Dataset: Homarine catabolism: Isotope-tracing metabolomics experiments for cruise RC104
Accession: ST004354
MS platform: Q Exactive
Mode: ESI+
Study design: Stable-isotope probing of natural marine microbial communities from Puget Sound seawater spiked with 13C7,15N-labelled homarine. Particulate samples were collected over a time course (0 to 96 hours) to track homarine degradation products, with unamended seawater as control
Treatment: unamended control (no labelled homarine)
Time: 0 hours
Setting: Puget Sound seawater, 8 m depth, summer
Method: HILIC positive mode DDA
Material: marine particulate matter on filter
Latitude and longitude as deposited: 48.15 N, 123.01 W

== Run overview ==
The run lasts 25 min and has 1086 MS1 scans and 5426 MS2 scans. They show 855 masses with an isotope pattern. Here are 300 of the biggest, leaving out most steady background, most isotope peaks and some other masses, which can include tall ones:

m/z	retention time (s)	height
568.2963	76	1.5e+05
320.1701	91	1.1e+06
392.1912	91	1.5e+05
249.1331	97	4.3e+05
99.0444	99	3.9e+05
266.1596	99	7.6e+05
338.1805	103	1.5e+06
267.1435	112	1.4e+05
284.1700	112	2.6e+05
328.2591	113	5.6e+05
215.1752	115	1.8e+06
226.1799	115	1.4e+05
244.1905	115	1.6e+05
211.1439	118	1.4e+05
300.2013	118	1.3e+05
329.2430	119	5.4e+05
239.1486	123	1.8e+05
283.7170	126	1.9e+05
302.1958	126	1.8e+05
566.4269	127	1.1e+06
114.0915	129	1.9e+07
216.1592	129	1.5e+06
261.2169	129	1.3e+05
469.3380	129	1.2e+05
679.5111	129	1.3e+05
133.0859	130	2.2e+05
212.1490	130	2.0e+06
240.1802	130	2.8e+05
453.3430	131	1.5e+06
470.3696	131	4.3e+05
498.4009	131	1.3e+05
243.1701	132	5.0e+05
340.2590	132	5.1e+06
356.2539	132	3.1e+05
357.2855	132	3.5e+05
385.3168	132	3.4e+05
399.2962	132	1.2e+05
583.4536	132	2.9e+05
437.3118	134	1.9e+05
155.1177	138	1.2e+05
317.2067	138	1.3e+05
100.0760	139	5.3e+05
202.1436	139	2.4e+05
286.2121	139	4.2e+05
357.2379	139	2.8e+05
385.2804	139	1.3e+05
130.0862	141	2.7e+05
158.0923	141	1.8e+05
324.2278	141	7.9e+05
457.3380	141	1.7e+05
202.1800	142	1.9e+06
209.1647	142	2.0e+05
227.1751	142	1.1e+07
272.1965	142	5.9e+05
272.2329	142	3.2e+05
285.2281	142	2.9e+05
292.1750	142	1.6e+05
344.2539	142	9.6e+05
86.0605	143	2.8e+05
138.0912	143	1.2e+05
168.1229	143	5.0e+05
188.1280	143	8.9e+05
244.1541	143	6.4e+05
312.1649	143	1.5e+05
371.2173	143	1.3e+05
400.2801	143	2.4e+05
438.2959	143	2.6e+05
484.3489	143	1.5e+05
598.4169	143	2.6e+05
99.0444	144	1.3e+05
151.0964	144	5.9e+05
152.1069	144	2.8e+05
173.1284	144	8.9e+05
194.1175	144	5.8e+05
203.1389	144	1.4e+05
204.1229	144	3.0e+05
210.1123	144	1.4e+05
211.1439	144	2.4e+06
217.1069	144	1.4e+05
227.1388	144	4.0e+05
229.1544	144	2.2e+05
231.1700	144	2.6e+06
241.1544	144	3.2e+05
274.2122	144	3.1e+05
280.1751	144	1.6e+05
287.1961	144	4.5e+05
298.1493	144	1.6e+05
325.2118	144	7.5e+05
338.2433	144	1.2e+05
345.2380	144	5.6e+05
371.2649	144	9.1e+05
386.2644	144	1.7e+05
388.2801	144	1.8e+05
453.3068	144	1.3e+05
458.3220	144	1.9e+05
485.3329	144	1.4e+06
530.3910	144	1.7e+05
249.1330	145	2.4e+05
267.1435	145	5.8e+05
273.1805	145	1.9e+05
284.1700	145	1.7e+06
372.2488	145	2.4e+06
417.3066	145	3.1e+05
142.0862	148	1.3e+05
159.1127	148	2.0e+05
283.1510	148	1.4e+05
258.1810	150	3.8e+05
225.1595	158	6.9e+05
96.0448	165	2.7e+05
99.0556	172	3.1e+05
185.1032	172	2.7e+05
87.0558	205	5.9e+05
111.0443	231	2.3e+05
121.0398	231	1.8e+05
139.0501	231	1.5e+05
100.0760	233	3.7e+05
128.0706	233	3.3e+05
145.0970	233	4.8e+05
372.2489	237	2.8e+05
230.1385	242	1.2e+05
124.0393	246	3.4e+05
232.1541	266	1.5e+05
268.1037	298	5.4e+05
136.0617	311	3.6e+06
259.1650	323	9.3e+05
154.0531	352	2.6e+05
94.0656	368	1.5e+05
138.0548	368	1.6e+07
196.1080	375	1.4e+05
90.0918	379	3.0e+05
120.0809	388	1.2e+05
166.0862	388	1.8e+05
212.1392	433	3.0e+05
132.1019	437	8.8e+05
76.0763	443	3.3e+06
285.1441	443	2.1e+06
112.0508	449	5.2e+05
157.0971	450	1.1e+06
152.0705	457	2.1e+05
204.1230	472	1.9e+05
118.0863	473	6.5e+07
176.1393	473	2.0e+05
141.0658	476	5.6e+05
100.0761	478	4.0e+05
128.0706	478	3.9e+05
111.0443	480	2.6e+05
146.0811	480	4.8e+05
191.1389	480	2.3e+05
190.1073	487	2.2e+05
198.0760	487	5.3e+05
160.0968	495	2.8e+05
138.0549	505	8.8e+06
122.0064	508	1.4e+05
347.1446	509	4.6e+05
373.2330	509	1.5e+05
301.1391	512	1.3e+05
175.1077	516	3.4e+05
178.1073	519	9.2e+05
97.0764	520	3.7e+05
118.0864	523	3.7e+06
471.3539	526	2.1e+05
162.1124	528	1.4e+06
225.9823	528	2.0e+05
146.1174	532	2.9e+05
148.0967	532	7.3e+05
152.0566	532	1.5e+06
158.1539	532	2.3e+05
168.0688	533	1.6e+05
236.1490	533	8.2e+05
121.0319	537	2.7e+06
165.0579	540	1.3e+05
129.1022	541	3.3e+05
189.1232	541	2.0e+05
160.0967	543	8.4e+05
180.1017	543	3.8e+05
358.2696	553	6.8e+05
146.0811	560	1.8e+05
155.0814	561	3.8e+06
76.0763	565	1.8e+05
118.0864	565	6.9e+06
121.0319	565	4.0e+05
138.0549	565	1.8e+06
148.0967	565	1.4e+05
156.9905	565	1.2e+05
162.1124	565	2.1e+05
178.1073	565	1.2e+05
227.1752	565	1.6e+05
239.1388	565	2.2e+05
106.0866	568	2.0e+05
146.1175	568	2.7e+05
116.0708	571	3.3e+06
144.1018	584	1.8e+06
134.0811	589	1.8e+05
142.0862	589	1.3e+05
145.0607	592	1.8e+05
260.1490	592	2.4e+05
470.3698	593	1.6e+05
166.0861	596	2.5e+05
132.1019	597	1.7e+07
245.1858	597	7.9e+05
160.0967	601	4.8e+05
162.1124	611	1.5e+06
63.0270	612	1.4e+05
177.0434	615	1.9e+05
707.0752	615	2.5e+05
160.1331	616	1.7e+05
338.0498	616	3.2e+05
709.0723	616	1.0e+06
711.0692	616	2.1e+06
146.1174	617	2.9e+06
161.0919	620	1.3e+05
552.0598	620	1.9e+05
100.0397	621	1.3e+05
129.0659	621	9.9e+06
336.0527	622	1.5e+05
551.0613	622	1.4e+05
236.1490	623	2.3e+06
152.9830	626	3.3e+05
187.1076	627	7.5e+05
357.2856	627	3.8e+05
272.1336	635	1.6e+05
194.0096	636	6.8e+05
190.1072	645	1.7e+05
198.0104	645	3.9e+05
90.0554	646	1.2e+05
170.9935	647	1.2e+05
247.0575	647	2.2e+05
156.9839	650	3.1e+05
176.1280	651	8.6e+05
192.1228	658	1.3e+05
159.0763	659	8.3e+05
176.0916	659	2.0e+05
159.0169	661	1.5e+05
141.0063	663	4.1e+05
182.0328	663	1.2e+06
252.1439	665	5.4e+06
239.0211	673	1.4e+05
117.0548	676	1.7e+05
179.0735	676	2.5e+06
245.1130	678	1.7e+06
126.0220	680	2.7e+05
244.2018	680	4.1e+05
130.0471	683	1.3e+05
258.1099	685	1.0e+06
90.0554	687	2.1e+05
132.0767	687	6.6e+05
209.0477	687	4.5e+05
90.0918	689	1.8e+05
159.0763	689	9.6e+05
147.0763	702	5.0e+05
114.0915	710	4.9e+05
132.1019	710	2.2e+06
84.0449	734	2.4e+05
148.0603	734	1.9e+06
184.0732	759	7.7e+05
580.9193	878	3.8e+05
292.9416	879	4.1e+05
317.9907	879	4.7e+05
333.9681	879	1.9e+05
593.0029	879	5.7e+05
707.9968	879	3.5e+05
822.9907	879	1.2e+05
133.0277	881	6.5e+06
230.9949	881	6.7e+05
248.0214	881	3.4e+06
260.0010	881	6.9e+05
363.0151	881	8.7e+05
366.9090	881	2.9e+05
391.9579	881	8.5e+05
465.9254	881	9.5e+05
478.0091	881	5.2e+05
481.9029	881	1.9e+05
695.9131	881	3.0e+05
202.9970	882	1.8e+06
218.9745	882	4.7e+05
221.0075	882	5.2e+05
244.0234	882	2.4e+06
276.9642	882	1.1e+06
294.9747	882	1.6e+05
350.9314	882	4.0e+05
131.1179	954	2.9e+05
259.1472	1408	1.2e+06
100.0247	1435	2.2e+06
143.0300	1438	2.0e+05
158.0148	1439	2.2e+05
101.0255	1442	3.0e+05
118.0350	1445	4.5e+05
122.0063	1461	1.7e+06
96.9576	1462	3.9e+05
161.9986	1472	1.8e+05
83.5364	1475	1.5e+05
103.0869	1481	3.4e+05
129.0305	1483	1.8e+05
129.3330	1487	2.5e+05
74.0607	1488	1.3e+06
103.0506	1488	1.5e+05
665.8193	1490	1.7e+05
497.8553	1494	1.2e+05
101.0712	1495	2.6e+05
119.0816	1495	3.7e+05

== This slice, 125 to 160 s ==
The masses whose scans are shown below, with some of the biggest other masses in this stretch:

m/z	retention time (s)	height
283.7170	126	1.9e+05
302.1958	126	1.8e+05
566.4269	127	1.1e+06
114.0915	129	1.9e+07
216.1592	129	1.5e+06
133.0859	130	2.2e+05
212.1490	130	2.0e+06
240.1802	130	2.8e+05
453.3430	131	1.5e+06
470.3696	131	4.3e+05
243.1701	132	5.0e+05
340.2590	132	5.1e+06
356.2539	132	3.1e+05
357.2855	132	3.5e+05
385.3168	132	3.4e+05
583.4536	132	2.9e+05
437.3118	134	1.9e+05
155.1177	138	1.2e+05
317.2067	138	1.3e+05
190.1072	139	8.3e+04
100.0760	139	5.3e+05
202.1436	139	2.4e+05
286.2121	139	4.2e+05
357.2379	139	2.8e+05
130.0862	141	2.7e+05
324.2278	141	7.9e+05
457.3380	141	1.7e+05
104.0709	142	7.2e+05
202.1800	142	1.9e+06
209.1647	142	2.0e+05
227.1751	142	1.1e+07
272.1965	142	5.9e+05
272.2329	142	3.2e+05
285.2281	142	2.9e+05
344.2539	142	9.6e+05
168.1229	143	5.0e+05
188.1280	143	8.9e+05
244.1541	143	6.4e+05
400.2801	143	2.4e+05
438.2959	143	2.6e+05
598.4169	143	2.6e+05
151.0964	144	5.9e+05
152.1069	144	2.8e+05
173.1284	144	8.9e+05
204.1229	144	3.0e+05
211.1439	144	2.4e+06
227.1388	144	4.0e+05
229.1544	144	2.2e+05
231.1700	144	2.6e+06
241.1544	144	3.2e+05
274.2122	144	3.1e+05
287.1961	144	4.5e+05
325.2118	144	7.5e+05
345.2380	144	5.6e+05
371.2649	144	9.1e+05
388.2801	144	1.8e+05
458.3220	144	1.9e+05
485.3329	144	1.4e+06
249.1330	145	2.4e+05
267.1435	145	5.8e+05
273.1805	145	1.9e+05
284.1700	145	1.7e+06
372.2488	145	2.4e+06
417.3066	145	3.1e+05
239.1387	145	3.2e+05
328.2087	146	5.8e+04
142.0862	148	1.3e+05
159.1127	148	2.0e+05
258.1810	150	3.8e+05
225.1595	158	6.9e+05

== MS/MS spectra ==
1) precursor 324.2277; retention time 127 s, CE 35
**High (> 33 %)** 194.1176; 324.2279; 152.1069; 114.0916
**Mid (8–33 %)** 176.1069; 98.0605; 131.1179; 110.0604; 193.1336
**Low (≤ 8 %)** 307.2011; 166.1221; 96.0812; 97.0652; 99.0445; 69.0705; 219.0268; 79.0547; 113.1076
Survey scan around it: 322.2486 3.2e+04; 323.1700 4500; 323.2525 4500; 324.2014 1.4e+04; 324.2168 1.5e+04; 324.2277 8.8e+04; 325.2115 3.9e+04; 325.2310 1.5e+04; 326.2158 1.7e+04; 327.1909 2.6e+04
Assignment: Likely formula C17H29N3O3 ([M+H]+, ion C17H30N3O3+). (p = 0.86).
Peak assignments:
  96.0812 C6H10N+
  97.0652 C6H9O+
  98.0605 C5H8NO+
  110.0604 C6H8NO+
  114.0916 C6H12NO+
  131.1179 C6H15N2O+
  152.1069 C9H14NO+
  166.1221 C10H16NO+
  176.1069 C11H14NO+
  193.1336 C11H17N2O+
  194.1176 C11H16NO2+
  324.2279 precursor

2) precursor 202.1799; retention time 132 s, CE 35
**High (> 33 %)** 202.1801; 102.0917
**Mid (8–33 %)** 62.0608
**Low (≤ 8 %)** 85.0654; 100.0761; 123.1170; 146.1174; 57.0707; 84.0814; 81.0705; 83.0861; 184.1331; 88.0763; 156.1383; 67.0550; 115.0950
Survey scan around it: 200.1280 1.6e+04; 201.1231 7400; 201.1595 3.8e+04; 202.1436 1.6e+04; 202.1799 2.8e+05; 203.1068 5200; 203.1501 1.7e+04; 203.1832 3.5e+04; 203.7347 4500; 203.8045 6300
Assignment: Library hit: 4-Hydroxy-1-(2-hydroxyethyl)-2,2,6,6-tetramethylpiperidine; C11H23NO2; [M+H]+; CC1(C)CC(O)CC(C)(C)N1CCO.
Peak assignments:
  62.0608 C2H8NO+
  67.0550 C5H7+
  81.0705 C6H9+
  83.0861 C6H11+
  84.0814 C5H10N+ tetrahydropyridinium (piperidine type)
  85.0654 C5H9O+
  88.0763 C4H10NO+
  102.0917 C5H12NO+
  123.1170 C9H15+
  146.1174 C7H16NO2+
  202.1801 precursor

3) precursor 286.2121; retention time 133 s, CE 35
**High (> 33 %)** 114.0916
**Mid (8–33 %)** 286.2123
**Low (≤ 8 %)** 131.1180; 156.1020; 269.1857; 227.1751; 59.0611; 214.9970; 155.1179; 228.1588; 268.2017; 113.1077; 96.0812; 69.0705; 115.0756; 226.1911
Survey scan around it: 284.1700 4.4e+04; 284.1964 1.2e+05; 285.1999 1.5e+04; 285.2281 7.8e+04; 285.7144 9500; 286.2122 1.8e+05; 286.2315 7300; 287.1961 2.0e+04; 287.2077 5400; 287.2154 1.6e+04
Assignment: Likely formula C14H27N3O3 ([M+H]+, ion C14H28N3O3+). (p = 0.89). Likely class: Carboximidic acids and derivatives.
Peak assignments:
  114.0916 C6H12NO+
  131.1180 C6H15N2O+
  156.1020 C8H14NO2+
  286.2123 precursor
Possible structures for C14H27N3O3 [M+H]+ (probability):
  6-acetamido-N-(4-acetamidobutyl)hexanamide, CC(=O)NCCCCCC(=O)NCCCCNC(C)=O 41%
  something else 59%

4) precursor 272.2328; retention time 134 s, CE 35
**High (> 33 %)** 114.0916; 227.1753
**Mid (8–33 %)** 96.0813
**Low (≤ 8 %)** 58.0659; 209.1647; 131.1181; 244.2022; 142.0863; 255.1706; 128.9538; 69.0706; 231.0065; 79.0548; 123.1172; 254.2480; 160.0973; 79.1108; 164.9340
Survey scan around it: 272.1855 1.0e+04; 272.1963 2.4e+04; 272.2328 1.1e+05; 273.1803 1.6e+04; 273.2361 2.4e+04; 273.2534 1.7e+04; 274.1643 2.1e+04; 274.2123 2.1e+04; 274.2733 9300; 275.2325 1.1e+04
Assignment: Neutral losses: C2H7N to 227.1753. By mass alone: 131.1181 C6H15N2O+, 114.0916 C6H12NO+, 96.0813 C6H10N+. No formula scored well. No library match.

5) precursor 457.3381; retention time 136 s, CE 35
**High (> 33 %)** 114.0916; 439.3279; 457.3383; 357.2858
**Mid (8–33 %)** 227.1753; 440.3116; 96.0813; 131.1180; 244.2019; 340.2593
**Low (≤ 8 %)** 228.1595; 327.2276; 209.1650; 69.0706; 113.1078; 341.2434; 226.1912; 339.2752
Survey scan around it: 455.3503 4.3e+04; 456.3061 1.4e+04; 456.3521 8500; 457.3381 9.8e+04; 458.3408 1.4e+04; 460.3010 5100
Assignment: Likely formula C23H44N4O5 ([M+H]+, ion C23H45N4O5+). (p = 0.86).
Peak assignments:
  69.0706 C5H9+
  96.0813 C6H10N+
  114.0916 C6H12NO+
  131.1180 C6H15N2O+
  209.1650 C12H21N2O+
  227.1753 C12H23N2O2+
  228.1595 C12H22NO3+
  244.2019 C12H26N3O2+
  340.2593 C18H34N3O3+
  439.3279 C23H43N4O4+
  457.3383 precursor

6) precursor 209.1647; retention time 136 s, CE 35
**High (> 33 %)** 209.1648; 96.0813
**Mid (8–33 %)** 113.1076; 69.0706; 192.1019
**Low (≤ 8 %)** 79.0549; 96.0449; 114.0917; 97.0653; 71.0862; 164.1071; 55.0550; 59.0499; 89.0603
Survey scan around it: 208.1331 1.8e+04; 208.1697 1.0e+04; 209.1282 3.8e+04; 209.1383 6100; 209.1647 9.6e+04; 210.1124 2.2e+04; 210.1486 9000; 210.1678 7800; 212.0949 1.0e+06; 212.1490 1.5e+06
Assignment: Ion formula C12H21N2O+; adduct and structure open. (p = 0.99).
Peak assignments:
  69.0706 C5H9+
  79.0549 C6H7+
  96.0813 C6H10N+
  113.1076 C6H13N2+
  209.1648 precursor

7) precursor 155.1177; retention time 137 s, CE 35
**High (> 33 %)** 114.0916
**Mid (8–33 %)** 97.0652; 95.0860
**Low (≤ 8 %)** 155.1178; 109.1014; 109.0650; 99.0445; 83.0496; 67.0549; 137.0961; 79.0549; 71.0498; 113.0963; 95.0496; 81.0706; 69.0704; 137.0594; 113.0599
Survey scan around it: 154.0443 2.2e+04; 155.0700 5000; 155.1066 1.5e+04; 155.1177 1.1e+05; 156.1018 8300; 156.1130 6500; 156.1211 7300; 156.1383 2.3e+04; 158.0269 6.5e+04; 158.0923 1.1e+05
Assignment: Ion formula C8H15N2O+; adduct and structure open. (p = 0.99).
Peak assignments:
  67.0549 C5H7+
  83.0496 C5H7O+
  95.0860 C7H11+
  97.0652 C6H9O+
  109.0650 C7H9O+
  114.0916 C6H12NO+
  155.1178 precursor

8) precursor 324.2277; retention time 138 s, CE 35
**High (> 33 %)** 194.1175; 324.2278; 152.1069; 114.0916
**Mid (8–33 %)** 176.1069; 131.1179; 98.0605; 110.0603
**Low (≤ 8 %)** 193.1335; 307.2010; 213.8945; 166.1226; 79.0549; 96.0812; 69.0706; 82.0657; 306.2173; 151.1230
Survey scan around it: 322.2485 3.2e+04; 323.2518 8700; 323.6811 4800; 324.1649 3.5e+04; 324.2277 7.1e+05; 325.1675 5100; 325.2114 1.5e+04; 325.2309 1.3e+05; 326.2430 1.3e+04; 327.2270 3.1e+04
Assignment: Likely formula C17H29N3O3 ([M+H]+, ion C17H30N3O3+). (p = 0.86).
Peak assignments:
  98.0605 C5H8NO+
  110.0603 C6H8NO+
  114.0916 C6H12NO+
  131.1179 C6H15N2O+
  152.1069 C9H14NO+
  166.1226 C10H16NO+
  176.1069 C11H14NO+
  193.1335 C11H17N2O+
  194.1175 C11H16NO2+
  324.2278 precursor

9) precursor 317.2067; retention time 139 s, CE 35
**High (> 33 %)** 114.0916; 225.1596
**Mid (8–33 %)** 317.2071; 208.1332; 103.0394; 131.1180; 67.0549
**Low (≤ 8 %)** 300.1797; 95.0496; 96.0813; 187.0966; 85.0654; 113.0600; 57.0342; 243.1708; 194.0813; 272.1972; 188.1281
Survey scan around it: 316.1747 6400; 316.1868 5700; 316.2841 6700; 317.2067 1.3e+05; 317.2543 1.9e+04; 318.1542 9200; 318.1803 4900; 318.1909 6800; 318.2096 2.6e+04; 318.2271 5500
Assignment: Likely formula C15H28N2O5 ([M+H]+, ion C15H29N2O5+). (p = 0.93).
Peak assignments:
  67.0549 C5H7+
  95.0496 C6H7O+
  96.0813 C6H10N+
  103.0394 C4H7O3+
  114.0916 C6H12NO+
  131.1180 C6H15N2O+
  208.1332 C12H18NO2+
  225.1596 C12H21N2O2+
  317.2071 precursor

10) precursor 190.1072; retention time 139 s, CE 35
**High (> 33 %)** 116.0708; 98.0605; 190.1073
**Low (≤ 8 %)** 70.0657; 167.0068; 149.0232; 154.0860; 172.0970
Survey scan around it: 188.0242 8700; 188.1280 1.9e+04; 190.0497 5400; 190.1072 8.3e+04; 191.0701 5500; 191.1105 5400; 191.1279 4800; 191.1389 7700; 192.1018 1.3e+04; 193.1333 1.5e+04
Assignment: Ion formula C8H16NO4+; adduct and structure open. (p = 1.00).
Peak assignments:
  98.0605 C5H8NO+
  116.0708 C5H10NO2+
  190.1073 precursor

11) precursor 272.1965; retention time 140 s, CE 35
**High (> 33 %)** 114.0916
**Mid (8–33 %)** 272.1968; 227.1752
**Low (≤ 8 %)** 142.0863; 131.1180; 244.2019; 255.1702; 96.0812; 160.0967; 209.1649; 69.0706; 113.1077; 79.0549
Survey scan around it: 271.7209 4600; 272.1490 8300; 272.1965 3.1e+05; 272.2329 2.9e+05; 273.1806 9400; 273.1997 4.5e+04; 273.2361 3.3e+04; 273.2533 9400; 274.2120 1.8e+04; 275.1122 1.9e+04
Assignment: Likely formula C13H25N3O3 ([M+H]+, ion C13H26N3O3+). (p = 0.75) The spectrum may be mixed.
Peak assignments:
  96.0812 C6H10N+
  114.0916 C6H12NO+
  131.1180 C6H15N2O+
  142.0863 C7H12NO2+
  227.1752 C12H23N2O2+
  244.2019 C12H26N3O2+
  255.1702 C13H23N2O3+
  272.1968 precursor
Possible structures for C13H25N3O3 [M+H]+ (probability):
  NC(=O)CCCCCNC(=O)CCCCCNC=O (in silico) 12%
  something else 88%

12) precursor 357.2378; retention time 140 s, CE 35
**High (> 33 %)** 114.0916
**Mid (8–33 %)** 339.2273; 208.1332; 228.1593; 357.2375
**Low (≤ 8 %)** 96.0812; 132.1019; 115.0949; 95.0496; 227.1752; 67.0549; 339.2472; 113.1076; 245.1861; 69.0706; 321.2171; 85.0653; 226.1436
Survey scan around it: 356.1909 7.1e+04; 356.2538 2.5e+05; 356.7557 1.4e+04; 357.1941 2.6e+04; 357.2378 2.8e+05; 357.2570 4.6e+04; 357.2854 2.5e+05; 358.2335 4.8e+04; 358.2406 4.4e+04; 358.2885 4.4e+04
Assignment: Likely formula C18H32N2O5 ([M+H]+, ion C18H33N2O5+). (p = 0.96). Likely class: Fatty Acyls.
Peak assignments:
  67.0549 C5H7+
  95.0496 C6H7O+
  96.0812 C6H10N+
  114.0916 C6H12NO+
  132.1019 C6H14NO2+
  208.1332 C12H18NO2+
  227.1752 C12H23N2O2+
  228.1593 C12H22NO3+
  357.2375 precursor

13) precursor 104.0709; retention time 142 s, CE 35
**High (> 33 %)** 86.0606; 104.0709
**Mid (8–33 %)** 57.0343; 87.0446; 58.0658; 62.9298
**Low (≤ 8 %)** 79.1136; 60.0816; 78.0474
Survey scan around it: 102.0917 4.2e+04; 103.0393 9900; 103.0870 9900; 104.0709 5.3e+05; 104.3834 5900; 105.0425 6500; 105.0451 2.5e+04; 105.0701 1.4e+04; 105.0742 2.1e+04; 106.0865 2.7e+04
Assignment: Ion formula C4H10NO2+; adduct and structure open. Possibly formed in the source. (p = 1.00).
Peak assignments:
  57.0343 C3H5O+
  58.0658 C3H8N+
  60.0816 C3H10N+
  86.0606 C4H8NO+
  87.0446 C4H7O2+
  104.0709 precursor

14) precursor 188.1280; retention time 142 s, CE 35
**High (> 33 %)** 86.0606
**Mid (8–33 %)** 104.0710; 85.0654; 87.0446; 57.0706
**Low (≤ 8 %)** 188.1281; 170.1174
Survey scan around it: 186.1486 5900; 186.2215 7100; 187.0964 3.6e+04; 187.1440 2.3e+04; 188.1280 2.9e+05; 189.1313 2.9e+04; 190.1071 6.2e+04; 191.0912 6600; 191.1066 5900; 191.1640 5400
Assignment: Likely formula C9H17NO3 ([M+H]+, ion C9H18NO3+). (p = 0.98). Likely class: Carboxylic acids and derivatives.
Peak assignments:
  57.0706 C4H9+
  85.0654 C5H9O+
  86.0606 C4H8NO+
  87.0446 C4H7O2+
  104.0710 C4H10NO2+
  188.1281 precursor

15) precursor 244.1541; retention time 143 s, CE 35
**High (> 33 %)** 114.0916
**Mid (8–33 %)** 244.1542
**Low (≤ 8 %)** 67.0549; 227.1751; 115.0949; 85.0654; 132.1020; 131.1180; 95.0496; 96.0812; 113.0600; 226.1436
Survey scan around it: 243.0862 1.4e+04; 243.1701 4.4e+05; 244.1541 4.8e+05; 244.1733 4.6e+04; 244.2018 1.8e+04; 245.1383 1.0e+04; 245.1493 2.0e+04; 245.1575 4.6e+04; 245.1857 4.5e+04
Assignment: Ion formula C12H22NO4+; adduct and structure open. (p = 1.00).
Peak assignments:
  67.0549 C5H7+
  114.0916 C6H12NO+
  244.1542 precursor

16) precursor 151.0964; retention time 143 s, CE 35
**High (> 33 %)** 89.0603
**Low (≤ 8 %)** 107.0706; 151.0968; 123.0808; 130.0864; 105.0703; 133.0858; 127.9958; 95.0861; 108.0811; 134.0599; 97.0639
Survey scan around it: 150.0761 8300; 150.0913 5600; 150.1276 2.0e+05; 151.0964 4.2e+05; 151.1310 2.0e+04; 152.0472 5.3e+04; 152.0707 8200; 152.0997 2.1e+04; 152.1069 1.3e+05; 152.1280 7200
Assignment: [M+H]+ of C6H14O4, probably Triethylene glycol, OCCOCCOCCO. (p = 0.80).
Peak assignments:
  89.0603 C4H9O2+
  107.0706 C4H11O3+
  151.0968 precursor
Possible structures for C6H14O4 [M+H]+ (probability):
  Triethylene glycol, OCCOCCOCCO 80%
  something else 20%

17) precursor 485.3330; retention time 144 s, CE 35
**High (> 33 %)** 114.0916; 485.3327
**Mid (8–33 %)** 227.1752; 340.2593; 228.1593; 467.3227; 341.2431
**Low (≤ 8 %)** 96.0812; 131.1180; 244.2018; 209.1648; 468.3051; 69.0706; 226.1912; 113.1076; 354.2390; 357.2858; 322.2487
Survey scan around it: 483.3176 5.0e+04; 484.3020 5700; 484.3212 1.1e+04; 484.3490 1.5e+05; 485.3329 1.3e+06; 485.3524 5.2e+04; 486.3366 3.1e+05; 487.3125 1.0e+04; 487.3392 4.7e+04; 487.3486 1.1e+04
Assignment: Likely formula C24H44N4O6 ([M+H]+, ion C24H45N4O6+). (p = 0.92).
Peak assignments:
  96.0812 C6H10N+
  114.0916 C6H12NO+
  131.1180 C6H15N2O+
  209.1648 C12H21N2O+
  227.1752 C12H23N2O2+
  228.1593 C12H22NO3+
  244.2018 C12H26N3O2+
  467.3227 C24H43N4O5+
  485.3327 precursor

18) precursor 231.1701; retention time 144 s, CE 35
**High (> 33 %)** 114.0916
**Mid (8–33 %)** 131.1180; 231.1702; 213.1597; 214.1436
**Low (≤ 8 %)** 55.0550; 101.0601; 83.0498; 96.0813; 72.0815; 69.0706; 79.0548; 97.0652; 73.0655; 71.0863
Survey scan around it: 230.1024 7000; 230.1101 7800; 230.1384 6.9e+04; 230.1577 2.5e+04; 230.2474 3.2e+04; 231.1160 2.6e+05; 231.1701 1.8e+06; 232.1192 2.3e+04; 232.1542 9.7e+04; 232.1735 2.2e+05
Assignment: Ion formula C11H23N2O3+; adduct and structure open. (p = 0.96).
Peak assignments:
  114.0916 C6H12NO+
  131.1180 C6H15N2O+
  213.1597 C11H21N2O2+
  214.1436 C11H20NO3+
  231.1702 precursor
Possible structures for C11H22N2O3 [M+H]+ (probability):
  6-(5-hydroxypentanoylamino)hexanamide, NC(=O)CCCCCNC(=O)CCCCO 25%
  something else 75%

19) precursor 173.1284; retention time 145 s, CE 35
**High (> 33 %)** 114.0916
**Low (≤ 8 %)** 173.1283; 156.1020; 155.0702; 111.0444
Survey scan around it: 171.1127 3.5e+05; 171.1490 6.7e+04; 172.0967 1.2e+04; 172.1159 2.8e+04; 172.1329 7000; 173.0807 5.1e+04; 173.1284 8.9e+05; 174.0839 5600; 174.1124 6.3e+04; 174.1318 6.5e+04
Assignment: Likely formula C8H16N2O2 ([M+H]+, ion C8H17N2O2+). (p = 0.72).
Peak assignments:
  114.0916 C6H12NO+
  173.1283 precursor

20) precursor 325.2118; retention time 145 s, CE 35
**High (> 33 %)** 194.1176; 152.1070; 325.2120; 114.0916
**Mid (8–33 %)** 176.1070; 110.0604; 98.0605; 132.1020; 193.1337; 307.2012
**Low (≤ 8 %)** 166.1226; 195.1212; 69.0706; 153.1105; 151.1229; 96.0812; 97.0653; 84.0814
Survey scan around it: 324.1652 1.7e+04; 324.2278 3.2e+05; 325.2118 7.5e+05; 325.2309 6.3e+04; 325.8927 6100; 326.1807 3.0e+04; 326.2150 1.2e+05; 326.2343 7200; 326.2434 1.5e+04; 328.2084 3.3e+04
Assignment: Likely formula C17H28N2O4 ([M+H]+, ion C17H29N2O4+). (p = 0.84).
Peak assignments:
  69.0706 C5H9+
  98.0605 C5H8NO+
  110.0604 C6H8NO+
  114.0916 C6H12NO+
  132.1020 C6H14NO2+
  152.1070 C9H14NO+
  166.1226 C10H16NO+
  176.1070 C11H14NO+
  193.1337 C11H17N2O+
  194.1176 C11H16NO2+
  325.2120 precursor
Possible structures for C17H28N2O4 [M+H]+ (probability):
  C#CCCC(=O)NCCCCCC(=O)NCCCCCC(=O)O (in silico) 10%
  something else 90%

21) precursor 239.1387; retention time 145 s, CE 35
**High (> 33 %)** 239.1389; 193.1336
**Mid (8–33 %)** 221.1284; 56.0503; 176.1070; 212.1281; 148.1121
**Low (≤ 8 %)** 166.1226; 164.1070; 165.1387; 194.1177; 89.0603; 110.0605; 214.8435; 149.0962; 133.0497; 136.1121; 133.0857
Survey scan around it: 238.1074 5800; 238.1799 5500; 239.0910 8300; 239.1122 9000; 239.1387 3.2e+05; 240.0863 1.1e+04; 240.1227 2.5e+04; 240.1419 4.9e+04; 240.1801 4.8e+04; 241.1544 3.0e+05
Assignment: Ion formula C12H19N2O3+; adduct and structure open. (p = 0.98).
Peak assignments:
  56.0503 C3H6N+
  110.0605 C6H8NO+
  148.1121 C10H14N+
  149.0962 C10H13O+
  164.1070 C10H14NO+
  165.1387 C10H17N2+
  166.1226 C10H16NO+
  176.1070 C11H14NO+
  193.1336 C11H17N2O+
  194.1177 C11H16NO2+
  212.1281 C11H18NO3+
  221.1284 C12H17N2O2+
  239.1389 precursor
Possible structures for C12H18N2O3 [M+H]+ (probability):
  O=C(O)C1C2CNCC(C2)C2CCCC(=O)N21 4%
  2-amino-6-(2-formyl-5-methylpyrrol-1-yl)hexanoic acid, Cc1ccc(C=O)n1CCCCC(N)C(=O)O (in silico) 4%
  O=C(O)C1CC2(CN1)CC1(CCCC1)NC2=O 3%
  something else 89%

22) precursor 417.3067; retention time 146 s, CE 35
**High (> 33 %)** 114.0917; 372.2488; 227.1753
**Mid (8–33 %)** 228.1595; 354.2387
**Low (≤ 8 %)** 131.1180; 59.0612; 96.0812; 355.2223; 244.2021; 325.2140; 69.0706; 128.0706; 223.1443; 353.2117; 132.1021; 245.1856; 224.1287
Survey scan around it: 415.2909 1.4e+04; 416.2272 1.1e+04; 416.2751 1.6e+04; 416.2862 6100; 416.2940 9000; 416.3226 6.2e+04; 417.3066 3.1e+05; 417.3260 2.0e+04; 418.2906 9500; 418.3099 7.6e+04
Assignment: Tentative composition C20H41N4O5+. (p = 0.61).
Peak assignments:
  59.0612 C2H7N2+
  96.0812 C6H10N+
  114.0917 C6H12NO+
  131.1180 C6H15N2O+
  227.1753 C12H23N2O2+
  228.1595 C12H22NO3+
  354.2387 C18H32N3O4+

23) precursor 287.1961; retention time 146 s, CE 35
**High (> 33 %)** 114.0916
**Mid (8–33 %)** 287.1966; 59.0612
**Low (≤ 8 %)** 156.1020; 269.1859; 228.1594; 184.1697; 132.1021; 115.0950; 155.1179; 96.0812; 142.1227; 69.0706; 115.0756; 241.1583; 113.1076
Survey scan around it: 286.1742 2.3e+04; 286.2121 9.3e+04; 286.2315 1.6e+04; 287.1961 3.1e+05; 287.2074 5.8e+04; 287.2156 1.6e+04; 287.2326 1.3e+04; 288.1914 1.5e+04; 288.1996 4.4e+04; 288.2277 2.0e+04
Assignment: Likely formula C14H26N2O4 ([M+H]+, ion C14H27N2O4+). (p = 0.95).
Peak assignments:
  59.0612 C2H7N2+
  114.0916 C6H12NO+
  132.1021 C6H14NO2+
  156.1020 C8H14NO2+
  184.1697 C11H22NO+
  228.1594 C12H22NO3+
  269.1859 C14H25N2O3+
  287.1966 precursor
Possible structures for C14H26N2O4 [M+H]+ (probability):
  6-(6-acetamidohexanoylamino)hexanoic acid, CC(=O)NCCCCCC(=O)NCCCCCC(=O)O 41%
  2-(6-acetamidohexanoylamino)-4-methylpentanoic acid, CC(=O)NCCCCCC(=O)NC(CC(C)C)C(=O)O 8%
  CC(=O)NCCCCNC(=O)CCCCCCC(=O)O (in silico) 4%
  something else 47%

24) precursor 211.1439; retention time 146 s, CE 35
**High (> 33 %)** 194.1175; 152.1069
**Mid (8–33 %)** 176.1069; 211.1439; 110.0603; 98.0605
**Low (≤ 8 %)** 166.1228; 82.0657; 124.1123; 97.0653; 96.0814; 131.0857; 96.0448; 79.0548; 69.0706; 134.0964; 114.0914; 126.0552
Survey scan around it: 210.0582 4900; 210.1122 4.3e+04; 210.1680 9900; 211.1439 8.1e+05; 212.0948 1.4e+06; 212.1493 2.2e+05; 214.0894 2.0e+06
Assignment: Ion formula C11H19N2O2+; adduct and structure open. (p = 1.00).
Peak assignments:
  98.0605 C5H8NO+
  110.0603 C6H8NO+
  152.1069 C9H14NO+
  166.1228 C10H16NO+
  176.1069 C11H14NO+
  194.1175 C11H16NO2+
  211.1439 precursor

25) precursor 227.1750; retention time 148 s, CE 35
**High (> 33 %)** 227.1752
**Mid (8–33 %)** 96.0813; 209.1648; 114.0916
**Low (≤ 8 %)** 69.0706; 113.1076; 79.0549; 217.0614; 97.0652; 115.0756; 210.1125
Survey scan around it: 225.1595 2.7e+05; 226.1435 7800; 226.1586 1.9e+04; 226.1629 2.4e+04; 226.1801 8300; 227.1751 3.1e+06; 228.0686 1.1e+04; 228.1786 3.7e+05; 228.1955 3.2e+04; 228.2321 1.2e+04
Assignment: Ion formula C12H23N2O2+; adduct and structure open. (p = 0.99).
Peak assignments:
  69.0706 C5H9+
  79.0549 C6H7+
  96.0813 C6H10N+
  97.0652 C6H9O+
  113.1076 C6H13N2+
  114.0916 C6H12NO+
  115.0756 C6H11O2+
  209.1648 C12H21N2O+
  227.1752 precursor

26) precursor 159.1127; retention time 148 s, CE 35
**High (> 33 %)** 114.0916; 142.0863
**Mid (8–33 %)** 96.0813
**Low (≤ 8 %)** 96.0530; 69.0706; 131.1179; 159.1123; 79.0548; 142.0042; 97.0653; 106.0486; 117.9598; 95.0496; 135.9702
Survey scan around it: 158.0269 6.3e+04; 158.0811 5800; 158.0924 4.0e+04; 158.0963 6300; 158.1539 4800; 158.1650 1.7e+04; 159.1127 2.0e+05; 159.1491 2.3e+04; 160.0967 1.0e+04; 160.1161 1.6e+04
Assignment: Likely formula C7H14N2O2 ([M+H]+, ion C7H15N2O2+). (p = 0.74).
Peak assignments:
  69.0706 C5H9+
  96.0813 C6H10N+
  114.0916 C6H12NO+
  142.0863 C7H12NO2+
  159.1123 precursor

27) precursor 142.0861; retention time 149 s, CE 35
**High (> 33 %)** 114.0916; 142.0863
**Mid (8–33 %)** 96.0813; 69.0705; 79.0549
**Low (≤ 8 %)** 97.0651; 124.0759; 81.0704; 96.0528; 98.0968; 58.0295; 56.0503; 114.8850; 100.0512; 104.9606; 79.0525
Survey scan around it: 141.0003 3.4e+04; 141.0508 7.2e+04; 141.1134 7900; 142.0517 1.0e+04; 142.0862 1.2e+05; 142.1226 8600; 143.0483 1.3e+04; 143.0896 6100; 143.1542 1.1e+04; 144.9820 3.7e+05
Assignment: Comes out with scan 26, and the two masses fit one molecule, C7H14N2O2, as [M+H]+ there and [M+H-NH3]+ here. The ion is then C7H12NO2+.
Peak assignments:
  69.0705 C5H9+
  79.0549 C6H7+
  96.0813 C6H10N+
  97.0651 C6H9O+
  114.0916 C6H12NO+
  124.0759 C7H10NO+
  142.0863 precursor

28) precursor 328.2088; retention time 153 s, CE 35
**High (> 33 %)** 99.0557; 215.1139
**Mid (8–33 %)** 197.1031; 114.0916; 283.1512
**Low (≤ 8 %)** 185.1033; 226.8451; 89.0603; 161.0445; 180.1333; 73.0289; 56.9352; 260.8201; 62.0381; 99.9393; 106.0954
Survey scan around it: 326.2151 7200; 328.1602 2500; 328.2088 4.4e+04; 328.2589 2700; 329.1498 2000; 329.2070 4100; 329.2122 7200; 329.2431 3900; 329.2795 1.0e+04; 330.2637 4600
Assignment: Neutral losses: C2H7N to 283.1512. By mass alone: 114.0916 C6H12NO+, 99.0557 C4H7N2O+. No formula scored well. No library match.

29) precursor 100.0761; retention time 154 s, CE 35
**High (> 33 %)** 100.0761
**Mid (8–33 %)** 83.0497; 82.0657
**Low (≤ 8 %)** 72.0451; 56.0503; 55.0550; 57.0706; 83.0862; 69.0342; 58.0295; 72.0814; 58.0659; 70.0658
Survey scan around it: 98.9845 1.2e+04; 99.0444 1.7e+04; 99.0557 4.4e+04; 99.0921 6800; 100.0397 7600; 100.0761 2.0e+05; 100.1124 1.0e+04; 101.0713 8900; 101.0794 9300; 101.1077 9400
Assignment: Likely formula C5H9NO ([M+H]+, ion C5H10NO+). (p = 0.72).
Peak assignments:
  55.0550 C4H7+
  56.0503 C3H6N+
  57.0706 C4H9+
  58.0295 C2H4NO+
  58.0659 C3H8N+
  69.0342 C4H5O+
  70.0658 C4H8N+
  72.0451 C3H6NO+
  72.0814 C4H10N+
  82.0657 C5H8N+
  83.0497 C5H7O+
  100.0761 precursor

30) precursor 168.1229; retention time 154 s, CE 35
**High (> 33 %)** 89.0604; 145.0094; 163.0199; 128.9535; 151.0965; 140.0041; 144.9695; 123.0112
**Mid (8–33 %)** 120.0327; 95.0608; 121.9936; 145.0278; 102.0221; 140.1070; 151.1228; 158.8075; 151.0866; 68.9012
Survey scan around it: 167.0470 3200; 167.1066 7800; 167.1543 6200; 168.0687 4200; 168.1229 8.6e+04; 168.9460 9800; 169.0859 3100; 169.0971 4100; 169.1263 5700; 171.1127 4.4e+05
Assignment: Elutes with scan 16, and the two masses fit one molecule, C6H14O4, as [M+H]+ there and [M+NH4]+ here. [M+NH4]+ of C6H14O4, probably Triethylene glycol, OCCOCCOCCO.

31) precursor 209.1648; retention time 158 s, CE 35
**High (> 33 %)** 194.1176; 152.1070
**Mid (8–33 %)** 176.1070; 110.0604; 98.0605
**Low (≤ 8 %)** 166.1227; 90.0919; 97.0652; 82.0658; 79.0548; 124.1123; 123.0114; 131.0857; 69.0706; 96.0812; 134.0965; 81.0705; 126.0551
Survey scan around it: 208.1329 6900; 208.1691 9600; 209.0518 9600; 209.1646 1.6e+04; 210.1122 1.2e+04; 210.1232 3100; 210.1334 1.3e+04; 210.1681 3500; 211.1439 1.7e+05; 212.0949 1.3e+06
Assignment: Elutes with scan 25, whose fragments include this mass, so it may be a piece broken off in the ion source. Going by this scan only: Ion formula C12H21N2O+; adduct and structure open. Another ion of the same compound would help confirm this. Some main peaks are unassigned, so the spectrum may be mixed. The spectrum may be mixed.

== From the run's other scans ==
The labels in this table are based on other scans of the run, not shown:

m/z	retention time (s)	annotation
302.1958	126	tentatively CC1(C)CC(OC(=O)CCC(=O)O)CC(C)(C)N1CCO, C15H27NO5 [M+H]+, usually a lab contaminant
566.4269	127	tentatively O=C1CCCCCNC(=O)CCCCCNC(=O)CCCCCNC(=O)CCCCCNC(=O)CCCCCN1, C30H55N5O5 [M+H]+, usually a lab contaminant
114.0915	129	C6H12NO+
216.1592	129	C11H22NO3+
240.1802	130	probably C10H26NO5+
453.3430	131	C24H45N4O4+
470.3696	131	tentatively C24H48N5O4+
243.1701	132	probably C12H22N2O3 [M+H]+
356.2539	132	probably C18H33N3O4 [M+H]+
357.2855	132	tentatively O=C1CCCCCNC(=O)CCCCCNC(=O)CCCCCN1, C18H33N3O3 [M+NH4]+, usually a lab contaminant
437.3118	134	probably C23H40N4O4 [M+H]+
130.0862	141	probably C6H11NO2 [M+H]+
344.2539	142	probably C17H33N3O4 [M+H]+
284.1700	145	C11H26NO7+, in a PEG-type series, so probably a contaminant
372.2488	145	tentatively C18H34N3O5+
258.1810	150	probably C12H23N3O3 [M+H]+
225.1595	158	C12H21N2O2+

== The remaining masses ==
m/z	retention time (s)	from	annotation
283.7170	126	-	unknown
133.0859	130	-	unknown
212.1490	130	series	likely an ethoxylated polymer, one of a series with steps of C2H4O
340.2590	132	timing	probably [M+H]+ of the molecule that gives 357.2855 (tentatively O=C1CCCCCNC(=O)CCCCCNC(=O)CCCCCN1), usually a lab contaminant
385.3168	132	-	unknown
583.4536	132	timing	probably [M+NH4]+ of the molecule that gives 566.4269 (C30H55N5O5), usually a lab contaminant
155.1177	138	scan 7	C8H15N2O+
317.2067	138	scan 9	probably C15H28N2O5 [M+H]+
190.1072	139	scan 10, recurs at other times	C8H16NO4+ (perhaps background, or a peak's tail)
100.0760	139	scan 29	probably C5H9NO [M+H]+
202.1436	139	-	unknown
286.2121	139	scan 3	probably C14H27N3O3 [M+H]+
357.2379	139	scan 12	probably C18H32N2O5 [M+H]+
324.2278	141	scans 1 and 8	probably C17H29N3O3 [M+H]+
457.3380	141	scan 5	probably C23H44N4O5 [M+H]+
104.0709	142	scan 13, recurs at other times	C4H10NO2+ (perhaps background, or a peak's tail)
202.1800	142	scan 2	putatively 4-Hydroxy-1-(2-hydroxyethyl)-2,2,6,6-tetramethylpiperidine, C11H23NO2 [M+H]+, usually a lab contaminant
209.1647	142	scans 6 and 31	C12H21N2O+
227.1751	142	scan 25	C12H23N2O2+
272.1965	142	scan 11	probably C13H25N3O3 [M+H]+ (the spectrum may be mixed)
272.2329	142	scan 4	unknown
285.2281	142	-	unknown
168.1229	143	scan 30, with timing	probably [M+NH4]+ of the molecule that gives 151.0964 (likely Triethylene glycol), usually a lab contaminant
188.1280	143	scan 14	probably C9H17NO3 [M+H]+
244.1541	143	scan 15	C12H22NO4+
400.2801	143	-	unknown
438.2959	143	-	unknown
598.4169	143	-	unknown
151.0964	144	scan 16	likely Triethylene glycol, C6H14O4 [M+H]+, usually a lab contaminant
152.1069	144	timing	probably an in-source fragment of the molecule that gives 324.2278 (C17H29N3O3)
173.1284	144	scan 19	probably C8H16N2O2 [M+H]+
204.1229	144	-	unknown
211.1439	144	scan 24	C11H19N2O2+
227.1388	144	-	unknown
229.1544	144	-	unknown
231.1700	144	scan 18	C11H23N2O3+
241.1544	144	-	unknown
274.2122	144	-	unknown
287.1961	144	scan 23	probably C14H26N2O4 [M+H]+
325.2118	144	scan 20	probably C17H28N2O4 [M+H]+
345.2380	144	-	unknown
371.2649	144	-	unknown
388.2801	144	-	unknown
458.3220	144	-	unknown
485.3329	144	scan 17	probably C24H44N4O6 [M+H]+
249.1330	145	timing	probably [M+H-H2O]+ of the molecule that gives 284.1700 (C11H22O7), in a PEG-type series, so probably a contaminant
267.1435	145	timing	probably [M+H]+ of the molecule that gives 284.1700 (C11H22O7), in a PEG-type series, so probably a contaminant
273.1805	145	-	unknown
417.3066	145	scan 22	tentatively C20H41N4O5+
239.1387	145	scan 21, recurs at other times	C12H19N2O3+ (perhaps background, or a peak's tail)
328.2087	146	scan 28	unknown
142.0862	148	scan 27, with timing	probably [M+H-NH3]+ of the molecule that gives 159.1127 (C7H14N2O2)
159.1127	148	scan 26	probably C7H14N2O2 [M+H]+

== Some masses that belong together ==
- At 127 s, 2 masses probably come from one molecule, tentatively O=C1CCCCCNC(=O)CCCCCNC(=O)CCCCCNC(=O)CCCCCNC(=O)CCCCCN1 (C30H55N5O5), usually a lab contaminant: 566.4269 [M+H]+ and 583.4536 [M+NH4]+.
- At 132 s, 2 masses probably come from one molecule, tentatively O=C1CCCCCNC(=O)CCCCCNC(=O)CCCCCN1 (C18H33N3O3), usually a lab contaminant: 357.2855 [M+NH4]+ and 340.2590 [M+H]+.
- At 141 s, 2 masses probably come from one molecule, C17H29N3O3: 324.2278 [M+H]+ and 152.1069 fragment.
- At 144 s, 2 masses probably come from one molecule, likely Triethylene glycol (C6H14O4), usually a lab contaminant: 151.0964 [M+H]+ and 168.1229 [M+NH4]+.
- At 145 s, 3 masses probably come from one molecule, C11H22O7, in a PEG-type series, so probably a contaminant: 284.1700 [M+NH4]+, 267.1435 [M+H]+ and 249.1330 [M+H-H2O]+.
- At 148 s, 2 masses probably come from one molecule, C7H14N2O2: 159.1127 [M+H]+ and 142.0862 [M+H-NH3]+.